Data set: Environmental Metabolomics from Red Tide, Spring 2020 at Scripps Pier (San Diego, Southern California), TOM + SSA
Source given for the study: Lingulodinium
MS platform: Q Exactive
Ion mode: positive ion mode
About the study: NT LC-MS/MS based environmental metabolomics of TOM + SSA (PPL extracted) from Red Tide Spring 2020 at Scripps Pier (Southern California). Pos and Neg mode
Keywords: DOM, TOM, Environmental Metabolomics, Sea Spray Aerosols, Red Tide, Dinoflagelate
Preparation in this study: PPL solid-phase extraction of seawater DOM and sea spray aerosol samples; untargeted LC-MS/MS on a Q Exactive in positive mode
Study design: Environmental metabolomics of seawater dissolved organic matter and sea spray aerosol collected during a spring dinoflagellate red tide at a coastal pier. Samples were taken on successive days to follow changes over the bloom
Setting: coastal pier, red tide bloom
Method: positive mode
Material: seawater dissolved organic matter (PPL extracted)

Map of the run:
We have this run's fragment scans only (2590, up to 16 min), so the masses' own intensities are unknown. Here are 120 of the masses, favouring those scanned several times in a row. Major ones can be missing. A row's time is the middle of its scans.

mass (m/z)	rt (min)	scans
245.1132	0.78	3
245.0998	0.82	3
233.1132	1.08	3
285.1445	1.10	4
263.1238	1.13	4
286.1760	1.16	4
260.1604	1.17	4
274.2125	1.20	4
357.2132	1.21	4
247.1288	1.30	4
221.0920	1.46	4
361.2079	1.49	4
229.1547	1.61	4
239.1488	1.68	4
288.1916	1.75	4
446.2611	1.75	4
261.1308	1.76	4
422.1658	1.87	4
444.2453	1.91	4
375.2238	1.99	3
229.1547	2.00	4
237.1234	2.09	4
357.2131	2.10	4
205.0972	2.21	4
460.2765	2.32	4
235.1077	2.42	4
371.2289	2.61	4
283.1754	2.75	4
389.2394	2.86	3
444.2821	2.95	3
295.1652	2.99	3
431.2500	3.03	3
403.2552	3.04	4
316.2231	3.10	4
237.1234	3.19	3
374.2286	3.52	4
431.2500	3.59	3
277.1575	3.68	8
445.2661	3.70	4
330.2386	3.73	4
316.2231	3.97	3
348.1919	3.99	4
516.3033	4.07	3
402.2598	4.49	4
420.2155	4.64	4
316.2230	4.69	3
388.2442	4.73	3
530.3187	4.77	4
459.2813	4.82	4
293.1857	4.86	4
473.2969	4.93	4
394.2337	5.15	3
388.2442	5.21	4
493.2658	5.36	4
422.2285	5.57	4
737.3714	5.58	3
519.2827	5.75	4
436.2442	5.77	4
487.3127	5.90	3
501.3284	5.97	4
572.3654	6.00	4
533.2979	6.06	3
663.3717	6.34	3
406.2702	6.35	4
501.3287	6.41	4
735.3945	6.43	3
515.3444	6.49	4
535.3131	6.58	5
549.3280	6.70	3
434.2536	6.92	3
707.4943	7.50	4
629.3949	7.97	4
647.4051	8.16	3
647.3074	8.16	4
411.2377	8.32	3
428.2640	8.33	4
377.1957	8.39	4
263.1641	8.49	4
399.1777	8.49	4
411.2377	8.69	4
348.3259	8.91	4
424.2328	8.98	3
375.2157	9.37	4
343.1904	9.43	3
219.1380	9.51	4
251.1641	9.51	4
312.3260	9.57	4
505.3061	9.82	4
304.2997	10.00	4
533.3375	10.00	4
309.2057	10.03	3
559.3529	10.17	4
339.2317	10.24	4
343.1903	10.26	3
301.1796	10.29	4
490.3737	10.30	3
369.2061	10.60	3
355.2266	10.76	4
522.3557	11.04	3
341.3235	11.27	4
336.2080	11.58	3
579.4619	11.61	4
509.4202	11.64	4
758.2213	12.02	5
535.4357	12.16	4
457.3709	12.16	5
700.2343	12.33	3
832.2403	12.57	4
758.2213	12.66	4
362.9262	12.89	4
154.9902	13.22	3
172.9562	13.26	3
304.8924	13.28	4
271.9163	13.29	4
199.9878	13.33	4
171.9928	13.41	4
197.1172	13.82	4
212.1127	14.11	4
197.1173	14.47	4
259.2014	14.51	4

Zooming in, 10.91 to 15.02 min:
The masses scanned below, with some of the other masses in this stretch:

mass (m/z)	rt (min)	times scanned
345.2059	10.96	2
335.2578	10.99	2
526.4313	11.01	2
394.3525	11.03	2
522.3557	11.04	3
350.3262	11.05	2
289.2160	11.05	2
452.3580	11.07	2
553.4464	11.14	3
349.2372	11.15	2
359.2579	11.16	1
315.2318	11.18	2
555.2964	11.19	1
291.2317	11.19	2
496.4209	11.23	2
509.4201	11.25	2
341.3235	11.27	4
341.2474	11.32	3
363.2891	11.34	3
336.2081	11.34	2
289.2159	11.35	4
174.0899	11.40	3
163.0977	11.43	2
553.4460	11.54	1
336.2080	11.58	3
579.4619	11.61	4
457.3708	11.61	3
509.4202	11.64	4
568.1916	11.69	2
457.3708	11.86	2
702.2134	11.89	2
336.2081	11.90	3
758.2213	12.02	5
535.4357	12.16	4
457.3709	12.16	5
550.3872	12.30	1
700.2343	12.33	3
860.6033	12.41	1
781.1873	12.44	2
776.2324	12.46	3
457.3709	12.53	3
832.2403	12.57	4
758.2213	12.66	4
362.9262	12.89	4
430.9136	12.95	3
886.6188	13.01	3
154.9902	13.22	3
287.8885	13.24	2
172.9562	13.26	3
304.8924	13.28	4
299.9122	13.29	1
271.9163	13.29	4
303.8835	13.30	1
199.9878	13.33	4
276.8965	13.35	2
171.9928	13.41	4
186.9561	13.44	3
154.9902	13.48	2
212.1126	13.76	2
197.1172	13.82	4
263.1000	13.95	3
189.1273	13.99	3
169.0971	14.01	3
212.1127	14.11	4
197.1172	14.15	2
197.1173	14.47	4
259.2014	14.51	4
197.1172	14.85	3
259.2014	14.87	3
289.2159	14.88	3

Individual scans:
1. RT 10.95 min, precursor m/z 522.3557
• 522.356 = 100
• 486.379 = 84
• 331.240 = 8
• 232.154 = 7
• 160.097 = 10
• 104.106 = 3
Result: Neutral losses: HCl to 486.379. Fragments with one fitting formula: 160.097 C7H14NO3+.

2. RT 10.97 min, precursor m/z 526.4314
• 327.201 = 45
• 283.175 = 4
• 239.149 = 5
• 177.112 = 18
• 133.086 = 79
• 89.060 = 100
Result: Ion C27H60NO8+, likely [M+NH4]+ of C27H56O8; structure open. Estimated probability 0.99. Class: Organooxygen compounds.
Peak formulas, by exact mass:
  239.149 = C10H23O6+
  283.175 = C12H27O7+
  327.201 = C14H31O8+
Ranked candidates for C27H56O8 [M+NH4]+:
  CCCCCCCCCCCCCOCCOCCOCCOCCOCCOCCOCCO: 19%
  CCCCCCCCCCCC(C)OCCOCCOCCOCCOCCOCCOCCO (in silico): 10%
  not listed: 71%

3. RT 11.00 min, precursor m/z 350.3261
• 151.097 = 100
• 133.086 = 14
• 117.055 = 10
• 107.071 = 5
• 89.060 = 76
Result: Ion C19H44NO4+, likely [M+NH4]+ of C19H40O4; structure open. Estimated probability 0.98. Class: Organooxygen compounds.
Peak formulas, by exact mass:
  107.071 = C4H11O3+
  117.055 = C5H9O3+
  151.097 = C6H15O4+
Ranked candidates for C19H40O4 [M+NH4]+:
  2-[2-(2-tridecoxyethoxy)ethoxy]ethanol, CCCCCCCCCCCCCOCCOCCOCCO: 48%
  not listed: 52%

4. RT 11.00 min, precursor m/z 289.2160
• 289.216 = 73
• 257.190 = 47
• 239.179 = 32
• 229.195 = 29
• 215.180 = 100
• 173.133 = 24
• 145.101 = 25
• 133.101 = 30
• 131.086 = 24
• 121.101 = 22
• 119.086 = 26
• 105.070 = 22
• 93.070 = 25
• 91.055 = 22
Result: Ion formula C19H29O2+; adduct and structure open. Estimated probability 1.00.
Peak formulas, by exact mass:
  91.055 = C7H7+
  93.070 = C7H9+
  105.070 = C8H9+
  119.086 = C9H11+
  121.101 = C9H13+
  131.086 = C10H11+
  133.101 = C10H13+
  145.101 = C11H13+
  173.133 = C13H17+
  215.180 = C16H23+
  229.195 = C17H25+
  239.179 = C18H23+
  257.190 = C18H25O+
  289.216 = C19H29O2+ precursor

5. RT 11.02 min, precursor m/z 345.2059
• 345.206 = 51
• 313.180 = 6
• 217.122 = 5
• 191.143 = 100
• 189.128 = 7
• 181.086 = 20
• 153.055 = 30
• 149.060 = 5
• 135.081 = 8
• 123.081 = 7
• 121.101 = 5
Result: Ion formula C21H29O4+; adduct and structure open. Estimated probability 1.00.
Peak formulas, by exact mass:
  121.101 = C9H13+
  123.081 = C8H11O+
  135.081 = C9H11O+
  149.060 = C9H9O2+
  153.055 = C8H9O3+
  181.086 = C10H13O3+
  189.128 = C13H17O+
  191.143 = C13H19O+
  217.122 = C14H17O2+
  313.180 = C20H25O3+
  345.206 = C21H29O4+ precursor

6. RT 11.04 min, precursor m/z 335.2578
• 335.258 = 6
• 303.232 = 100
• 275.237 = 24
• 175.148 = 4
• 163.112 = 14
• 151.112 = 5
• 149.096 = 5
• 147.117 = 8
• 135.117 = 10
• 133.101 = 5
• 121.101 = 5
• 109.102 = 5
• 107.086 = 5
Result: Ion C21H35O3+, likely [M+H]+ of C21H34O3; structure open. Estimated probability 0.90.
Peak formulas, by exact mass:
  107.086 = C8H11+
  109.102 = C8H13+
  121.101 = C9H13+
  133.101 = C10H13+
  135.117 = C10H15+
  147.117 = C11H15+
  149.096 = C10H13O+
  151.112 = C10H15O+
  163.112 = C11H15O+
  175.148 = C13H19+
  275.237 = C19H31O+
  303.232 = C20H31O2+
  335.258 = C21H35O3+ precursor

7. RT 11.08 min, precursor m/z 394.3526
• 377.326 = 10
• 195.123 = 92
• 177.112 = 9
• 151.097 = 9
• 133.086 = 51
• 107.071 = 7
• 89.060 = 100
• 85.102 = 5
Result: Ion C21H48NO5+, likely [M+NH4]+ of C21H44O5; structure open. Estimated probability 0.98.
Peak formulas, by exact mass:
  85.102 = C6H13+
  107.071 = C4H11O3+
  151.097 = C6H15O4+
  195.123 = C8H19O5+
  377.326 = C21H45O5+
Ranked candidates for C21H44O5 [M+NH4]+:
  2-[2-[2-(2-tridecoxyethoxy)ethoxy]ethoxy]ethanol, CCCCCCCCCCCCCOCCOCCOCCOCCO: 13%
  2-[2-[2-(2-tridecan-7-yloxyethoxy)ethoxy]ethoxy]ethanol, CCCCCCC(CCCCCC)OCCOCCOCCOCCO: 6%
  CCCCCCCCCCCC(C)OCCOCCOCCOCCO (in silico): 4%
  not listed: 77%

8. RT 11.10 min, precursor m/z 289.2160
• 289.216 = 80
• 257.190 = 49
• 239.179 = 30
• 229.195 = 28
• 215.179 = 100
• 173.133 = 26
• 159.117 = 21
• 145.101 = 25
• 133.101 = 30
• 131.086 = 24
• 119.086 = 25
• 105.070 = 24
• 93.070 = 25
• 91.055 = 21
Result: Ion formula C19H29O2+; adduct and structure open. Estimated probability 1.00.
Peak formulas, by exact mass:
  91.055 = C7H7+
  93.070 = C7H9+
  105.070 = C8H9+
  119.086 = C9H11+
  131.086 = C10H11+
  133.101 = C10H13+
  145.101 = C11H13+
  159.117 = C12H15+
  173.133 = C13H17+
  215.179 = C16H23+
  229.195 = C17H25+
  239.179 = C18H23+
  257.190 = C18H25O+
  289.216 = C19H29O2+ precursor

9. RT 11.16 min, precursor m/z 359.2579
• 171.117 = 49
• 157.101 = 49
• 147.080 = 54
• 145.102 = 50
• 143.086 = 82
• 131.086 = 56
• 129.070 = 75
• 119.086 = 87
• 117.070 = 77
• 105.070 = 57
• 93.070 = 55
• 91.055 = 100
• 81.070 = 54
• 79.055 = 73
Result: Tentatively the lipid FA 22:6;O methyl ester (C23H34O3, [M+H]+). Estimated probability 0.59.
Peak formulas, by exact mass:
  79.055 = C6H7+
  81.070 = C6H9+
  91.055 = C7H7+
  93.070 = C7H9+
  105.070 = C8H9+
  117.070 = C9H9+
  119.086 = C9H11+
  129.070 = C10H9+
  131.086 = C10H11+
  143.086 = C11H11+
  145.102 = C11H13+
  147.080 = C10H11O+
  157.101 = C12H13+
  171.117 = C13H15+

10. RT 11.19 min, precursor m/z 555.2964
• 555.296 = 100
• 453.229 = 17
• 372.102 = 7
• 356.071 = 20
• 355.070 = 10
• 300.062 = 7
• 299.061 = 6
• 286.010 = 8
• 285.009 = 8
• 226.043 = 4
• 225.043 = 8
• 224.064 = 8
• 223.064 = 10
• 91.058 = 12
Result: Unassigned.

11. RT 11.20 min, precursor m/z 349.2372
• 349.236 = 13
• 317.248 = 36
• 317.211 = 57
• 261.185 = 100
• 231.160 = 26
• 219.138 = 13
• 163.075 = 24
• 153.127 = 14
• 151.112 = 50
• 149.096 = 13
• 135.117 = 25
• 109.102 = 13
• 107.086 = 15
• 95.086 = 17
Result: Ion formula C21H33O4+; adduct and structure open. Estimated probability 0.99.
Peak formulas, by exact mass:
  95.086 = C7H11+
  107.086 = C8H11+
  109.102 = C8H13+
  135.117 = C10H15+
  149.096 = C10H13O+
  151.112 = C10H15O+
  153.127 = C10H17O+
  163.075 = C10H11O2+
  219.138 = C14H19O2+
  231.160 = C12H23O4+
  261.185 = C17H25O2+
  317.211 = C20H29O3+
  349.236 = C21H33O4+ precursor

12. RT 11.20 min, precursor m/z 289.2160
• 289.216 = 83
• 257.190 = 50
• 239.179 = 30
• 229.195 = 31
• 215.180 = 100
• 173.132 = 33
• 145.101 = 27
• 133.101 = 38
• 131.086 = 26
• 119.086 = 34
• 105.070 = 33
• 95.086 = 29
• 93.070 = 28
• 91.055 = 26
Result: Ion formula C19H29O2+; adduct and structure open. Estimated probability 1.00.
Peak formulas, by exact mass:
  91.055 = C7H7+
  93.070 = C7H9+
  95.086 = C7H11+
  105.070 = C8H9+
  119.086 = C9H11+
  131.086 = C10H11+
  133.101 = C10H13+
  145.101 = C11H13+
  173.132 = C13H17+
  215.180 = C16H23+
  229.195 = C17H25+
  239.179 = C18H23+
  257.190 = C18H25O+
  289.216 = C19H29O2+ precursor

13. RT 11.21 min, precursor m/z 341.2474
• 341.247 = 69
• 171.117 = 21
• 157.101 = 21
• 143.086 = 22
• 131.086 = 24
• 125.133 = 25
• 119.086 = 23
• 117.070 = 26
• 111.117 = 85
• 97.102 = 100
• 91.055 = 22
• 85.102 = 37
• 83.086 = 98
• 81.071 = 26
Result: Ion formula C23H33O2+; adduct and structure open. Estimated probability 1.00.
Peak formulas, by exact mass:
  81.071 = C6H9+
  83.086 = C6H11+
  85.102 = C6H13+
  91.055 = C7H7+
  97.102 = C7H13+
  111.117 = C8H15+
  117.070 = C9H9+
  119.086 = C9H11+
  125.133 = C9H17+
  131.086 = C10H11+
  143.086 = C11H11+
  157.101 = C12H13+
  171.117 = C13H15+
  341.247 = C23H33O2+ precursor

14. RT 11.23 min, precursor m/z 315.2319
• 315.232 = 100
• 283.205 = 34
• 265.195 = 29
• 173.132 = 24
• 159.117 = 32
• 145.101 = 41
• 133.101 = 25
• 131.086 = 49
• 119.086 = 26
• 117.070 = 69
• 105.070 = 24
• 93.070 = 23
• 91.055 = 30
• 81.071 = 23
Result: Ion formula C21H31O2+; adduct and structure open. Estimated probability 1.00.
Peak formulas, by exact mass:
  81.071 = C6H9+
  91.055 = C7H7+
  93.070 = C7H9+
  105.070 = C8H9+
  117.070 = C9H9+
  119.086 = C9H11+
  131.086 = C10H11+
  133.101 = C10H13+
  145.101 = C11H13+
  159.117 = C12H15+
  173.132 = C13H17+
  265.195 = C20H25+
  283.205 = C20H27O+
  315.232 = C21H31O2+ precursor

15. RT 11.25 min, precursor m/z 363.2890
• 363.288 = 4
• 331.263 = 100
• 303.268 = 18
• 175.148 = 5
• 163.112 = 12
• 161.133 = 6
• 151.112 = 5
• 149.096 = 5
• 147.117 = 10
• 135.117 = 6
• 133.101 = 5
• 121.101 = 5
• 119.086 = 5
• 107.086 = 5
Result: Ion C23H39O3+, likely [M+H]+ of C23H38O3; structure open. Estimated probability 0.89.
Peak formulas, by exact mass:
  107.086 = C8H11+
  119.086 = C9H11+
  121.101 = C9H13+
  133.101 = C10H13+
  135.117 = C10H15+
  147.117 = C11H15+
  149.096 = C10H13O+
  151.112 = C10H15O+
  161.133 = C12H17+
  163.112 = C11H15O+
  175.148 = C13H19+
  303.268 = C21H35O+
  331.263 = C22H35O2+
  363.288 = C23H39O3+ precursor

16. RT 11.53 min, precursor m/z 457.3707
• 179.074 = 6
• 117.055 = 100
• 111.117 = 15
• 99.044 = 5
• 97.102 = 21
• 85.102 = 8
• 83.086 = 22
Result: Formula candidates: C27H53O3S+ 0.89. If right, neutral C27H52O3S, [M+H]+. Assuming C27H53O3S+: assigned product ions: 179.074 C7H15O3S+, 117.055 C5H9O3+, 111.117 C8H15+, 99.044 C5H7O2+, 97.102 C7H13+, 85.102 C6H13+, 83.086 C6H11+.

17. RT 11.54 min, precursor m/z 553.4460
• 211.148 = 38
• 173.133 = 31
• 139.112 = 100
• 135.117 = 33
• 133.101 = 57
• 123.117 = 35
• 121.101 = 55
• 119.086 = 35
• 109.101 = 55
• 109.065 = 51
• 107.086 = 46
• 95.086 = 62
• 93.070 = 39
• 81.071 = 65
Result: Ion formula probably C33H61O6+. Another ion of the same compound would help confirm this. Estimated probability 0.75.
Peak formulas, by exact mass:
  81.071 = C6H9+
  93.070 = C7H9+
  95.086 = C7H11+
  107.086 = C8H11+
  109.065 = C7H9O+
  109.101 = C8H13+
  119.086 = C9H11+
  121.101 = C9H13+
  123.117 = C9H15+
  133.101 = C10H13+
  135.117 = C10H15+
  139.112 = C9H15O+
  173.133 = C13H17+
  211.148 = C16H19+

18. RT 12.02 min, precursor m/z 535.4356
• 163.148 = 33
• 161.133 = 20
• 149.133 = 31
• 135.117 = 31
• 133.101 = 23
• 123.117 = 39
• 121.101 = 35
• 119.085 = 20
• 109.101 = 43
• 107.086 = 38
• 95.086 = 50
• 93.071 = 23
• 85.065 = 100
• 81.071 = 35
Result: Ion formula probably C33H59O5+. Estimated probability 0.61.
Peak formulas, by exact mass:
  81.071 = C6H9+
  85.065 = C5H9O+
  93.071 = C7H9+
  95.086 = C7H11+
  107.086 = C8H11+
  109.101 = C8H13+
  119.085 = C9H11+
  121.101 = C9H13+
  123.117 = C9H15+
  133.101 = C10H13+
  135.117 = C10H15+
  149.133 = C11H17+
  161.133 = C12H17+
  163.148 = C12H19+

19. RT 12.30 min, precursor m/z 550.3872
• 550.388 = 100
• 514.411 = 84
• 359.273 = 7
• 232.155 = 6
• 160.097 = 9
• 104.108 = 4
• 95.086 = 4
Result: Neutral losses: HCl to 514.411. Fragments with one fitting formula: 160.097 C7H14NO3+.

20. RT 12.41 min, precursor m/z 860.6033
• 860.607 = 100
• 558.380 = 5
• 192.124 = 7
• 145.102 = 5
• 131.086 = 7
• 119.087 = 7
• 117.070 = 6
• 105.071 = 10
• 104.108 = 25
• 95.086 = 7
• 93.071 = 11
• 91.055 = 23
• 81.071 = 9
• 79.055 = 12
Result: Fragments with one fitting formula: 117.070 C9H9+.

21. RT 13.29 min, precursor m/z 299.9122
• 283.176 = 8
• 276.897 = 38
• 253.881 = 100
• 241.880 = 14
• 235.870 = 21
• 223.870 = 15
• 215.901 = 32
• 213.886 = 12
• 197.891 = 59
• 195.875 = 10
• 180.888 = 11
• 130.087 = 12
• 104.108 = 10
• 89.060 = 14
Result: Reads as inorganic or metal-containing ion. Estimated probability 0.80.

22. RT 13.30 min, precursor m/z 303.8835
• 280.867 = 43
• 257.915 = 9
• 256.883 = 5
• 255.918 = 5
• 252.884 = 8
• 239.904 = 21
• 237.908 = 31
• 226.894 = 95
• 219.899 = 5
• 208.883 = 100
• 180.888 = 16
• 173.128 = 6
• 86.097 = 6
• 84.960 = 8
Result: Reads as inorganic or metal-containing ion. Estimated probability 0.80.

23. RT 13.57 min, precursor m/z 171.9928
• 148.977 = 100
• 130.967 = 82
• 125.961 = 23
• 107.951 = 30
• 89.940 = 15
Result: Reads as inorganic or metal-containing ion. Estimated probability 0.80.

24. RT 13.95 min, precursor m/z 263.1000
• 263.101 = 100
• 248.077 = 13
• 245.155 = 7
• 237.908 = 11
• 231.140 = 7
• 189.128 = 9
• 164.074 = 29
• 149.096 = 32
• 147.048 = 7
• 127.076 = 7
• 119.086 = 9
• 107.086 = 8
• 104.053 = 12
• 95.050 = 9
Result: Ion C11H16N2NaO4+, likely [M+Na]+ of C11H16N2O4; structure open. Another ion of the same compound would help confirm this. Estimated probability 0.93.
Peak formulas, by exact mass:
  95.050 = C6H7O+
  107.086 = C8H11+
  119.086 = C9H11+
  127.076 = C7H11O2+
  149.096 = C10H13O+
  248.077 = C10H13N2NaO4+•
  263.101 = C11H16N2NaO4+ precursor

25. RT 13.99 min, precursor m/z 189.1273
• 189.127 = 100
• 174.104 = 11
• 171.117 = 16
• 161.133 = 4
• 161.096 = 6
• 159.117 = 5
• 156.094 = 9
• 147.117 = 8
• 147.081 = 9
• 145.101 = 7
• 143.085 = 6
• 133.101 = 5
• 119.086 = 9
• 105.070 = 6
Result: Ion formula C13H17O+; adduct and structure open. Estimated probability 1.00.
Peak formulas, by exact mass:
  105.070 = C8H9+
  119.086 = C9H11+
  133.101 = C10H13+
  143.085 = C11H11+
  145.101 = C11H13+
  147.081 = C10H11O+
  147.117 = C11H15+
  156.094 = C12H12+•
  159.117 = C12H15+
  161.096 = C11H13O+
  161.133 = C12H17+
  171.117 = C13H15+
  174.104 = C12H14O+•
  189.127 = C13H17O+ precursor

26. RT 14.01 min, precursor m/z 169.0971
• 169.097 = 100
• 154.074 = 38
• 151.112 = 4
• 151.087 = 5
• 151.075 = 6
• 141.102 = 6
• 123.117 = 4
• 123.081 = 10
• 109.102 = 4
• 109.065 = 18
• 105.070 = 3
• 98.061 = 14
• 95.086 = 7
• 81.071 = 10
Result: Ion C8H13N2O2+, likely [M+H]+ of C8H12N2O2; structure open. Estimated probability 0.92.
Peak formulas, by exact mass:
  81.071 = C6H9+
  95.086 = C7H11+
  98.061 = C5H8NO+
  109.065 = C7H9O+
  141.102 = C7H13N2O+
  151.087 = C8H11N2O+
  154.074 = C7H10N2O2+•
  169.097 = C8H13N2O2+ precursor

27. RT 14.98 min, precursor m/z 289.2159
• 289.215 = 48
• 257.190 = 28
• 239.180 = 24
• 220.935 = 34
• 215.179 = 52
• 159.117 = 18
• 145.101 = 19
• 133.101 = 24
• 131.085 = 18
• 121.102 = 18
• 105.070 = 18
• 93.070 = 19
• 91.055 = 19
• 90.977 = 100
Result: Ion formula C19H29O2+; adduct and structure open. Estimated probability 0.99.
Peak formulas, by exact mass:
  91.055 = C7H7+
  93.070 = C7H9+
  105.070 = C8H9+
  121.102 = C9H13+
  131.085 = C10H11+
  133.101 = C10H13+
  145.101 = C11H13+
  159.117 = C12H15+
  215.179 = C16H23+
  239.180 = C18H23+
  257.190 = C18H25O+
  289.215 = C19H29O2+ precursor

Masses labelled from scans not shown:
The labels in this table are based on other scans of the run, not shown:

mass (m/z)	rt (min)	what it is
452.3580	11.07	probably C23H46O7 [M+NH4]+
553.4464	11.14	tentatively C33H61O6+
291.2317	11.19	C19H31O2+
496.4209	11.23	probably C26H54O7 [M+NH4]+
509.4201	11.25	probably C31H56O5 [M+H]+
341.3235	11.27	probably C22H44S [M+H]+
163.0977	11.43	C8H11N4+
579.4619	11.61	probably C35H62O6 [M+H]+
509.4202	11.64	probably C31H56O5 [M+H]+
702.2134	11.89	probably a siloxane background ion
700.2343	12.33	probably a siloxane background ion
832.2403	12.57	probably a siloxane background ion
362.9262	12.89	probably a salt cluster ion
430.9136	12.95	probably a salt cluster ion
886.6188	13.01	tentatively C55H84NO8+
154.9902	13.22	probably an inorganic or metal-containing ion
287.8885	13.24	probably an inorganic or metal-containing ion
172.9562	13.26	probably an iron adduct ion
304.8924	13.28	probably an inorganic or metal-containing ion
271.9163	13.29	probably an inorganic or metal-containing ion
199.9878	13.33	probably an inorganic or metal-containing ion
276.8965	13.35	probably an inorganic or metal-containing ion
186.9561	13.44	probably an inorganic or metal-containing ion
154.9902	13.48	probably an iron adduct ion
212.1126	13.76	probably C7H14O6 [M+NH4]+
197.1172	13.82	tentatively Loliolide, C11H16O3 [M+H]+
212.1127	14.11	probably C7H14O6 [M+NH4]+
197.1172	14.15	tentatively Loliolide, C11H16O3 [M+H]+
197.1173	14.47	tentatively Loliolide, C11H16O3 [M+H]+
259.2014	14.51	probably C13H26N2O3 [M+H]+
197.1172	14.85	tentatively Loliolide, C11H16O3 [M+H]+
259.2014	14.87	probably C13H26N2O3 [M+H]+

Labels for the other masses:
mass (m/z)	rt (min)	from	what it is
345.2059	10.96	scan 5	C21H29O4+
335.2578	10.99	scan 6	probably C21H34O3 [M+H]+
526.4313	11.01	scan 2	probably C27H56O8 [M+NH4]+, in a PEG-type series, so probably a contaminant
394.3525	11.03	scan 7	probably C21H44O5 [M+NH4]+, in a PEG-type series, so probably a contaminant
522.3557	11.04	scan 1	unassigned
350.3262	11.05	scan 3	probably C19H40O4 [M+NH4]+, in a PEG-type series, so probably a contaminant
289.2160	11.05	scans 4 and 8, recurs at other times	C19H29O2+ (perhaps background, or a peak's tail)
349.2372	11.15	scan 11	C21H33O4+
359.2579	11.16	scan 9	tentatively FA 22:6;O methyl ester, C23H34O3 [M+H]+
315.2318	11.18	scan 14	C21H31O2+
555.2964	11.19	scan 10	unassigned
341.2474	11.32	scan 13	C23H33O2+
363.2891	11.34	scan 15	probably C23H38O3 [M+H]+
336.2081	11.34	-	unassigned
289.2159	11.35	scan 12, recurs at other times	C19H29O2+ (perhaps background, or a peak's tail)
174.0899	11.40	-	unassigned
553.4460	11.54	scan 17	tentatively C33H61O6+
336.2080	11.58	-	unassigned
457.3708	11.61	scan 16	unassigned
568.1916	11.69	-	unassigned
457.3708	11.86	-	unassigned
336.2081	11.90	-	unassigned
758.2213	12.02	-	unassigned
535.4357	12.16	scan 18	tentatively C33H59O5+
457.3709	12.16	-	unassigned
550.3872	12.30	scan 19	unassigned
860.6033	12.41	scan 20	unassigned
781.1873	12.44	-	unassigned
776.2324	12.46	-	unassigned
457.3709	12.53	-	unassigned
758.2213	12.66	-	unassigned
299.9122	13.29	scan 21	probably an inorganic or metal-containing ion
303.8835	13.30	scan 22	probably an inorganic or metal-containing ion
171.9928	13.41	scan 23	probably an inorganic or metal-containing ion
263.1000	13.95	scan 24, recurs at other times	probably C11H16N2O4 [M+Na]+ (perhaps background, or a peak's tail)
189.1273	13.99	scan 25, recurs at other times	C13H17O+ (perhaps background, or a peak's tail)
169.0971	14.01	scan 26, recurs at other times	probably C8H12N2O2 [M+H]+ (perhaps background, or a peak's tail)
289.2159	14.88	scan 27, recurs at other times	C19H29O2+ (perhaps background, or a peak's tail)